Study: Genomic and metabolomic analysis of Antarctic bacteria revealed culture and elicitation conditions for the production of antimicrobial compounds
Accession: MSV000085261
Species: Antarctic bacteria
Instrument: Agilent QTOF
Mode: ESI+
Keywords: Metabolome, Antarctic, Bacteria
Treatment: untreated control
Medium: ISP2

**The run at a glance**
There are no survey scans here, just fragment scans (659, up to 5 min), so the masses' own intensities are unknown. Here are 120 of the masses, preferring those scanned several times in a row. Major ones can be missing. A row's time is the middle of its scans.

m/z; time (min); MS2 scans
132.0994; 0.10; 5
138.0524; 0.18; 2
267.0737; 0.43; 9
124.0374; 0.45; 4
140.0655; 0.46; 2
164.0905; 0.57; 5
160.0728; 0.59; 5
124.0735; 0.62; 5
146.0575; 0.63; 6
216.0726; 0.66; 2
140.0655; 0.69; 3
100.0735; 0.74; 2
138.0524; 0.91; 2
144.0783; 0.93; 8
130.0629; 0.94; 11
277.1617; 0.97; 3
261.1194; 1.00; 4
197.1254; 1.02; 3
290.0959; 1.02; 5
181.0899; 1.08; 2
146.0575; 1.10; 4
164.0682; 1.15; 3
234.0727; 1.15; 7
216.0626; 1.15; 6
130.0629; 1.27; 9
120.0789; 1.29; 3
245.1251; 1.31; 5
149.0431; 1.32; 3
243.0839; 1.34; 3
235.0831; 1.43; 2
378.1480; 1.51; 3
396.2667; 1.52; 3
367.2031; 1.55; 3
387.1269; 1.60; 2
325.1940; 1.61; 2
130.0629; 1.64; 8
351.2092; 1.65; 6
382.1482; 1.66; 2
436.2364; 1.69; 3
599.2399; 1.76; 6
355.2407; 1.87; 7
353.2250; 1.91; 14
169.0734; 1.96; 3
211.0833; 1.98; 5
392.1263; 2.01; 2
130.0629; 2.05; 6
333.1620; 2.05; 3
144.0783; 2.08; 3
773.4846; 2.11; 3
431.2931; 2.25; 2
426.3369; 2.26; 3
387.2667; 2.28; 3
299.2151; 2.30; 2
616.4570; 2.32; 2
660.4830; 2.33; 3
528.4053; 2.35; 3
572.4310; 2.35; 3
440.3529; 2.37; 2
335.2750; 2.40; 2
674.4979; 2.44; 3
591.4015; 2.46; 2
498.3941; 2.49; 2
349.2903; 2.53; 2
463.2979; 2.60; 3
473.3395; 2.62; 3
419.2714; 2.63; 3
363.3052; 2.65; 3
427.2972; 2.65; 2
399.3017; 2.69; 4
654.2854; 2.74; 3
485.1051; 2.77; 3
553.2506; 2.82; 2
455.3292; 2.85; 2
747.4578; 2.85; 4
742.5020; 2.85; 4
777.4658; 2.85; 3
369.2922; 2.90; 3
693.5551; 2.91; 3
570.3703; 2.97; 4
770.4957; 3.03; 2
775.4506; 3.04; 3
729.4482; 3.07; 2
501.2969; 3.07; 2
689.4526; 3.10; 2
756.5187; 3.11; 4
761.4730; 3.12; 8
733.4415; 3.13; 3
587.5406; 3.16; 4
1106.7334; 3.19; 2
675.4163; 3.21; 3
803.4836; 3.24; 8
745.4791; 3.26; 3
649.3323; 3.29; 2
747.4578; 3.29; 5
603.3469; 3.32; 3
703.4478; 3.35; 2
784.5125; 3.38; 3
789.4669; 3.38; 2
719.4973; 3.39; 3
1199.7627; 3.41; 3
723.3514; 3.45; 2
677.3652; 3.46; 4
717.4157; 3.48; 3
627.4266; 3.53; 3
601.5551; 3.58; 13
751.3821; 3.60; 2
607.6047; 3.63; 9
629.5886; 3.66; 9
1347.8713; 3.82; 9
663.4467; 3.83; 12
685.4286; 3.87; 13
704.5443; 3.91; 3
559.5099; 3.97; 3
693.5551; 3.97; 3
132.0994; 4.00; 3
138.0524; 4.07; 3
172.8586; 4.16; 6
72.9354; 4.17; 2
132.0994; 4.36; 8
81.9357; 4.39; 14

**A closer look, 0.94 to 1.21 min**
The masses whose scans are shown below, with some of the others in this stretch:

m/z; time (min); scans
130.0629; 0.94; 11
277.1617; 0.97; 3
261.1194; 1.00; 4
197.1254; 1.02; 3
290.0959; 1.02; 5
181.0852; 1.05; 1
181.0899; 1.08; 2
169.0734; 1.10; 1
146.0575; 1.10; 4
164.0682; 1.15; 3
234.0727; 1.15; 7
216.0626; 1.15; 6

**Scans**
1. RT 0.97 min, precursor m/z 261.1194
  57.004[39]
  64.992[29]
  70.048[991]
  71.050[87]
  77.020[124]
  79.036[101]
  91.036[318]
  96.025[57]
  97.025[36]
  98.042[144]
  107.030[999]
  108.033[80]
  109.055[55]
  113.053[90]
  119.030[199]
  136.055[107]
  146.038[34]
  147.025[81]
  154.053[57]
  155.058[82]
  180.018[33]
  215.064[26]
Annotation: Tentative composition C14H17N2O3+. This scan alone may not settle the call. Much of the strong signal is not assigned to this ion.

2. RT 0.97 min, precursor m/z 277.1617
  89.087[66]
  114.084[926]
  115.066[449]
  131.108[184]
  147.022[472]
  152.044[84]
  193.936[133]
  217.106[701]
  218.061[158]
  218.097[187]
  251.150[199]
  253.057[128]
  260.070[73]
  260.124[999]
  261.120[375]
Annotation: Tentative composition C14H21N4O2+. This scan alone may not settle the call.

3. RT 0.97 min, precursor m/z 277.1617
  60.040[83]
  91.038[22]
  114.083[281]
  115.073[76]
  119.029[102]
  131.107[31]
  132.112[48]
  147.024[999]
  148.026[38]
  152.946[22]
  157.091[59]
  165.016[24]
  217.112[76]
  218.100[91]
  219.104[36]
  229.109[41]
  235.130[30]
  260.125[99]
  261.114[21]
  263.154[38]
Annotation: Tentative composition C14H21N4O2+. This scan alone may not settle the call.

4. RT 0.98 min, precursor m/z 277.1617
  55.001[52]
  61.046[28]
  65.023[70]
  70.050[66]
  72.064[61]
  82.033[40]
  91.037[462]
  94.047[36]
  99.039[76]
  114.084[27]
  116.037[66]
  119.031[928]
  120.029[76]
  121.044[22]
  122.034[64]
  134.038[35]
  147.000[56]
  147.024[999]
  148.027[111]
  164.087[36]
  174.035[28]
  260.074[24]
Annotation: Tentative composition C14H21N4O2+. This scan alone may not settle the call. Much of the strong signal is not assigned to this ion.

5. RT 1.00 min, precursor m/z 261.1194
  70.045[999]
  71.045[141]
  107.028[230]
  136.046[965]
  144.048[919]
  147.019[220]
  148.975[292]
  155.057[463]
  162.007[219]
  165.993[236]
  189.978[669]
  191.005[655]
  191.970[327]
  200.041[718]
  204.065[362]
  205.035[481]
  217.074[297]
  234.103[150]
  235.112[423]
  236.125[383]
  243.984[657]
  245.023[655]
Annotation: Tentative composition C14H17N2O3+. This scan alone may not settle the call.

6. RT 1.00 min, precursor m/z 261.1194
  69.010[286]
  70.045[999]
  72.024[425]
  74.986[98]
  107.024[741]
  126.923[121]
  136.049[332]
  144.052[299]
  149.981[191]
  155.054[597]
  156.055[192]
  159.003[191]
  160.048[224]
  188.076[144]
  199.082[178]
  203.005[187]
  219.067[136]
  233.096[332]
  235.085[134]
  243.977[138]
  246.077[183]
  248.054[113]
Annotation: Composition C14H17N2O3+; not identified further. This scan alone may not settle the call. Much of the strong signal is not assigned to this ion.

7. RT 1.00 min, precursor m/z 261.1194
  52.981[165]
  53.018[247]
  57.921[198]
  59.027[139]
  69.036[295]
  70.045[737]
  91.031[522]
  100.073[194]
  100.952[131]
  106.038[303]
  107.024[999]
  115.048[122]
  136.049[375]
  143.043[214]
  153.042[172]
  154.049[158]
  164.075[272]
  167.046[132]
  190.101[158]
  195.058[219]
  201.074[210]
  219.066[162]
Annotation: Tentative composition C14H17N2O3+. This scan alone may not settle the call. Much of the strong signal is not assigned to this ion.

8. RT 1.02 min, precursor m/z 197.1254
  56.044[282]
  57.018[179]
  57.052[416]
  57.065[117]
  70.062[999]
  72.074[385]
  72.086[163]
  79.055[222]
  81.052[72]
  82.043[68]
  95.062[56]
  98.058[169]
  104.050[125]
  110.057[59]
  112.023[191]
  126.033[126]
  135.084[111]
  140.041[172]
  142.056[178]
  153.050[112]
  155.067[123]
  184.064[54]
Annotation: No annotation.

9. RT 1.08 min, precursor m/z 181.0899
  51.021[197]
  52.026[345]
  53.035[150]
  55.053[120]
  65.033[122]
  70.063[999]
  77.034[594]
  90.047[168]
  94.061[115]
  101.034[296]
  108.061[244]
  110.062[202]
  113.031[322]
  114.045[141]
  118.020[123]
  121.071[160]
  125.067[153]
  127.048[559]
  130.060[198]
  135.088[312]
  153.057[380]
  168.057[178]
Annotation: No confident match or formula.

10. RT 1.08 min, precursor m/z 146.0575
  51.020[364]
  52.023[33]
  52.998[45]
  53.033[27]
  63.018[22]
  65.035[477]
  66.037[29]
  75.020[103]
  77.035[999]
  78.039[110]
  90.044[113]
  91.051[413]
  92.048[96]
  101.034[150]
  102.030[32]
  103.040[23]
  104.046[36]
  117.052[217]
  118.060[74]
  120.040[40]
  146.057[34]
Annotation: Ion C7H9NNaO+, likely [M+Na]+ of C7H9NO; structure open. This scan alone may not settle the call. Confidence 0.73.
Peak assignments: 52.998 = CH2NaO+ (loss of C6H7N) | 146.057 = C7H9NNaO+ precursor
Possible structures for C7H9NO [M+Na]+ (probability): 2-Acetyl-1-methylpyrrole, CC(=O)c1cccn1C: 0.07 | o-Anisidine, COc1ccccc1N: 0.04 | 4-Ethyl-1H-pyrrole-2-carbaldehyde, CCc1c[nH]c(C=O)c1: 0.03 | none of these: 0.86

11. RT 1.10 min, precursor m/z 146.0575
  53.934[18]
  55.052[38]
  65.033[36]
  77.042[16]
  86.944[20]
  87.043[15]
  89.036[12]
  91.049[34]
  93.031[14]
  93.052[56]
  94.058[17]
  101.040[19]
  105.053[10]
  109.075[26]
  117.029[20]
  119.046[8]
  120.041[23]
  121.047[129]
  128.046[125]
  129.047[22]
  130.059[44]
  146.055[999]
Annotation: By mass alone: 105.053 C4H9O3+, 87.043 C4H7O2+.

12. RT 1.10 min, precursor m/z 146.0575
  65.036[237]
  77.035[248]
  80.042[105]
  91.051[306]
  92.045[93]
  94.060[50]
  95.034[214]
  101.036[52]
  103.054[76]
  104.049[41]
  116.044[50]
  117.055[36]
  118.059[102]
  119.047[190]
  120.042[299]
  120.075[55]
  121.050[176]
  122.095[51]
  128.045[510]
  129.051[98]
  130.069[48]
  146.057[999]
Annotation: Ion C7H9NNaO+, likely [M+Na]+ of C7H9NO; structure open. This scan alone may not settle the call. Confidence 0.76.
Peak assignments: 104.049 = C7H6N+ | 119.047 = C6H8NaO+ (loss of HCN) | 120.042 = C5H7NNaO+ (loss of C2H2) | 146.057 = C7H9NNaO+ precursor
Possible structures for C7H9NO [M+Na]+ (probability): 2-Acetyl-1-methylpyrrole, CC(=O)c1cccn1C: 0.07 | o-Anisidine, COc1ccccc1N: 0.04 | 4-Ethyl-1H-pyrrole-2-carbaldehyde, CCc1c[nH]c(C=O)c1: 0.03 | none of these: 0.86

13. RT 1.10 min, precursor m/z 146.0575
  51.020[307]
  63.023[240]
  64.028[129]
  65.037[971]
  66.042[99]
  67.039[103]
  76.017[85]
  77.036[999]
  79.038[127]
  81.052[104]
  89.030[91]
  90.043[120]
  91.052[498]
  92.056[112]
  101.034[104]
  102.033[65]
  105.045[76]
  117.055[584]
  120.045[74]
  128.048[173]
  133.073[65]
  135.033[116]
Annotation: Ion C7H9NNaO+, likely [M+Na]+ of C7H9NO; structure open. This scan alone may not settle the call. Confidence 0.73.
Peak assignments: 63.023 = C5H3+ (loss of C2H6NNaO) | 128.048 = C7H7NNa+ (loss of H2O)
Possible structures for C7H9NO [M+Na]+ (probability): 2-Acetyl-1-methylpyrrole, CC(=O)c1cccn1C: 0.07 | o-Anisidine, COc1ccccc1N: 0.04 | 4-Ethyl-1H-pyrrole-2-carbaldehyde, CCc1c[nH]c(C=O)c1: 0.03 | none of these: 0.86

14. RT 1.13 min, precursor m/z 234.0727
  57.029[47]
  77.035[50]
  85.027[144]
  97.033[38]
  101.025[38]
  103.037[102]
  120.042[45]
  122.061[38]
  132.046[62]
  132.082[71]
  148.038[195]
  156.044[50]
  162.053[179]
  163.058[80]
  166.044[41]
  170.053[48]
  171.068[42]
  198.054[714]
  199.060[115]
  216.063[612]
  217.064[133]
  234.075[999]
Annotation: Tentative composition C12H12NO4+. Confidence 0.51.
Peak assignments: 85.027 = C4H5O2+ | 122.061 = C7H8NO+ | 148.038 = C8H6NO2+ (loss of C4H6O2) | 156.044 = C10H6NO+ (loss of C2H6O3) | 162.053 = C9H8NO2+ (loss of C3H4O2) | 198.054 = C12H8NO2+ (loss of 2 H2O) | 216.063 = C12H10NO3+ (loss of H2O) | 234.075 = C12H12NO4+ precursor

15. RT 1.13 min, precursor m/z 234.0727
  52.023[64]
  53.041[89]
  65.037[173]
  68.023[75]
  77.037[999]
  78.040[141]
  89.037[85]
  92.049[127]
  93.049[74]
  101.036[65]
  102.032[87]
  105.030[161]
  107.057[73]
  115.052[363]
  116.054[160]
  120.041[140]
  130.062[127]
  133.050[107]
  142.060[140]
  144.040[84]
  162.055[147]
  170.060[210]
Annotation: Tentative composition C12H12NO4+. This scan alone may not settle the call. Much of the strong signal is not assigned to this ion.

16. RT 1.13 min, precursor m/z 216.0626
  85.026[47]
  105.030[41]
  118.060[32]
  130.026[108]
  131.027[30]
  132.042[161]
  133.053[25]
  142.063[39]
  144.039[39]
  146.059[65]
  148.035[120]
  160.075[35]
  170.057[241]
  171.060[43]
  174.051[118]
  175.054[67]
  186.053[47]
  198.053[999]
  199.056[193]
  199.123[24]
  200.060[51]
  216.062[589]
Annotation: Tentative formulas, best first: C5H15NO6P+ 0.58; C10H11NNaO3+ 0.18. The first would be C5H14NO6P as [M+H]+. Under C5H15NO6P+: peaks explained: 198.053 C5H13NO5P+, 186.053 C4H13NO5P+, 174.051 C3H13NO5P+, 170.057 C4H13NO4P+, 130.026 CH9NO4P+. Losses from the precursor: H2O to 198.053, C2H2O to 174.051, CH2O2 to 170.057.

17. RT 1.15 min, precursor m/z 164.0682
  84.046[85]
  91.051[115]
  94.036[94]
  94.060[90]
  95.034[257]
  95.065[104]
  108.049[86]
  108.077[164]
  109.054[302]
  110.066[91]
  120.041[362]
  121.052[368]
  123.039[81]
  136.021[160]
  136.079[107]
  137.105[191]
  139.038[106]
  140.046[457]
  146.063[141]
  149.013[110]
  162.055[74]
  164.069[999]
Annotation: Composition C9H10NO2+; not identified further. This scan alone may not settle the call.

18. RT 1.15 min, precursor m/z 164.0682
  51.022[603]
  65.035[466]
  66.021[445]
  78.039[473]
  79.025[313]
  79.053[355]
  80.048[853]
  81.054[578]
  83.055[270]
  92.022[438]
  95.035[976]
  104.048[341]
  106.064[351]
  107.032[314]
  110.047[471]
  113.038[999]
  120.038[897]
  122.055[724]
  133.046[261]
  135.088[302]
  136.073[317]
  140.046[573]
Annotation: Tentative composition C9H10NO2+. This scan alone may not settle the call. Much of the strong signal is not assigned to this ion.

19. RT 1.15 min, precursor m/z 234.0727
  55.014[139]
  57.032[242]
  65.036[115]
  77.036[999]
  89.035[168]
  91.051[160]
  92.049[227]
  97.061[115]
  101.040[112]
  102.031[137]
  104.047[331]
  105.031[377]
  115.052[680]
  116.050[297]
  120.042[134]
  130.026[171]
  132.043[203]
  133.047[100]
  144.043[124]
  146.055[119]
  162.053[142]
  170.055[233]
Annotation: Tentative composition C10H13NNaO4+. Confidence 0.55.
Peak assignments: 55.014 = CH4NaO+ | 57.032 = C3H5O+ | 92.049 = C6H6N+ | 97.061 = C4H10NaO+ | 101.040 = C8H5+ | 102.031 = C5H5NNa+ | 104.047 = C5H7NNa+ | 105.031 = C5H6NaO+ | 116.050 = C8H6N+ | 130.026 = C6H5NNaO+

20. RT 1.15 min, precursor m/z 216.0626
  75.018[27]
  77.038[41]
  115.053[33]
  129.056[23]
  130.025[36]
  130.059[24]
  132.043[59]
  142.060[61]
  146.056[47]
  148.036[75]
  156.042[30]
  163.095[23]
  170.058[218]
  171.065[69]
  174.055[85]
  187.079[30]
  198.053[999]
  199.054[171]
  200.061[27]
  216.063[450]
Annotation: Ion C12H10NO3+, likely [M+H]+ of C12H9NO3; structure open. This scan alone may not settle the call. Confidence 0.77.
Peak assignments: 77.038 = C6H5+ | 132.043 = C8H6NO+ (loss of C4H4O2) | 170.058 = C11H8NO+ (loss of CH2O2) | 174.055 = C10H8NO2+ (loss of C2H2O) | 198.053 = C12H8NO2+ (loss of H2O) | 216.063 = C12H10NO3+ precursor

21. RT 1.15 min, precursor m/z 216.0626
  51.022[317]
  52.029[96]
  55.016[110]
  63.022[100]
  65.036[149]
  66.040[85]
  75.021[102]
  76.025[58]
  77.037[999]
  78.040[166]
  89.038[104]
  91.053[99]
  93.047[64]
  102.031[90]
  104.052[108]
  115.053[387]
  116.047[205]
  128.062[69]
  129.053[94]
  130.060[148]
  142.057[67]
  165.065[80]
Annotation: Ion C12H10NO3+, likely [M+H]+ of C12H9NO3; structure open. Confidence 0.76.
Peak assignments: 51.022 = C4H3+ | 55.016 = C3H3O+ | 63.022 = C5H3+ | 77.037 = C6H5+ | 89.038 = C7H5+ | 91.053 = C7H7+ | 115.053 = C9H7+ | 116.047 = C8H6N+

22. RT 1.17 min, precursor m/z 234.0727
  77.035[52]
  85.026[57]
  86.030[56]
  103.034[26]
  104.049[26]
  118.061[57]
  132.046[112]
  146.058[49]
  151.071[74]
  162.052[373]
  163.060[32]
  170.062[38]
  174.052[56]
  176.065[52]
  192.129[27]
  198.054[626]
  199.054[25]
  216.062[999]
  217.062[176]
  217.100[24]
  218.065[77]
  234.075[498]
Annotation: Composition C12H12NO4+; not identified further. This scan alone may not settle the call.

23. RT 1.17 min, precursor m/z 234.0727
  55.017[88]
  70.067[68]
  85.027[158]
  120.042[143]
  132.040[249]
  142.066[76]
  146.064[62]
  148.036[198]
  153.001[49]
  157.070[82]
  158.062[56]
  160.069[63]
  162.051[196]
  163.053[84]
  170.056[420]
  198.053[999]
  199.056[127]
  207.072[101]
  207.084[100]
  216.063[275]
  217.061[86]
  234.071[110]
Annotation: Tentative composition C10H13NNaO4+. Confidence 0.54.
Peak assignments: 120.042 = C5H7NNaO+ | 132.040 = C6H7NNaO+ | 142.066 = C10H8N+ | 148.036 = C6H7NNaO2+ (loss of C4H6O2) | 162.051 = C7H9NNaO2+ (loss of C3H4O2) | 170.056 = C9H9NNaO+ (loss of CH2O2 + H2O) | 216.063 = C10H11NNaO3+ (loss of H2O) | 234.071 = C10H13NNaO4+ precursor

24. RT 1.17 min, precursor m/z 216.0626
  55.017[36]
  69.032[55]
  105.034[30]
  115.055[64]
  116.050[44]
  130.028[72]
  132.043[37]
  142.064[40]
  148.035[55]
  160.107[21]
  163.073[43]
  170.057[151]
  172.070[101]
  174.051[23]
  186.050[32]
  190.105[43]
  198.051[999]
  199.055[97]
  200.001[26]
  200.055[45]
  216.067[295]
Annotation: Composition C12H10NO3+; not identified further. This scan alone may not settle the call.

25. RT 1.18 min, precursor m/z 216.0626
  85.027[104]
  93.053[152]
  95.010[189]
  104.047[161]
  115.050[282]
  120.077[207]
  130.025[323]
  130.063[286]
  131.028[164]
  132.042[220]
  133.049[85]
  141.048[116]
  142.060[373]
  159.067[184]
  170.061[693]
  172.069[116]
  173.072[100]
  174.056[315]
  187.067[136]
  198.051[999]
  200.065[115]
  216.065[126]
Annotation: Composition C12H10NO3+; not identified further. This scan alone may not settle the call.

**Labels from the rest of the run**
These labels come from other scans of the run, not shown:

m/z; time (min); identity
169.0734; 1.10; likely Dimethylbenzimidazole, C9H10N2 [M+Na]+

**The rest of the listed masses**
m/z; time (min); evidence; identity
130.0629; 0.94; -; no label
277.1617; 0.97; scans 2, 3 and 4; tentatively C14H21N4O2+
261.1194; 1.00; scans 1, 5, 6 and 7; tentatively C14H17N2O3+ (the spectrum may be mixed)
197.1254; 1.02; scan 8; no label
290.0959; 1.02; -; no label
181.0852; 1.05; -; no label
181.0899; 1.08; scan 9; no label
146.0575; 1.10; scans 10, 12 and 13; probably C7H9NO [M+Na]+
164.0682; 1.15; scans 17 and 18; probably C9H10NO2+
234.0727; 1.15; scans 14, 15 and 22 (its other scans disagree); tentatively C12H12NO4+
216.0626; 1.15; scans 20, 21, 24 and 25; probably C12H9NO3 [M+H]+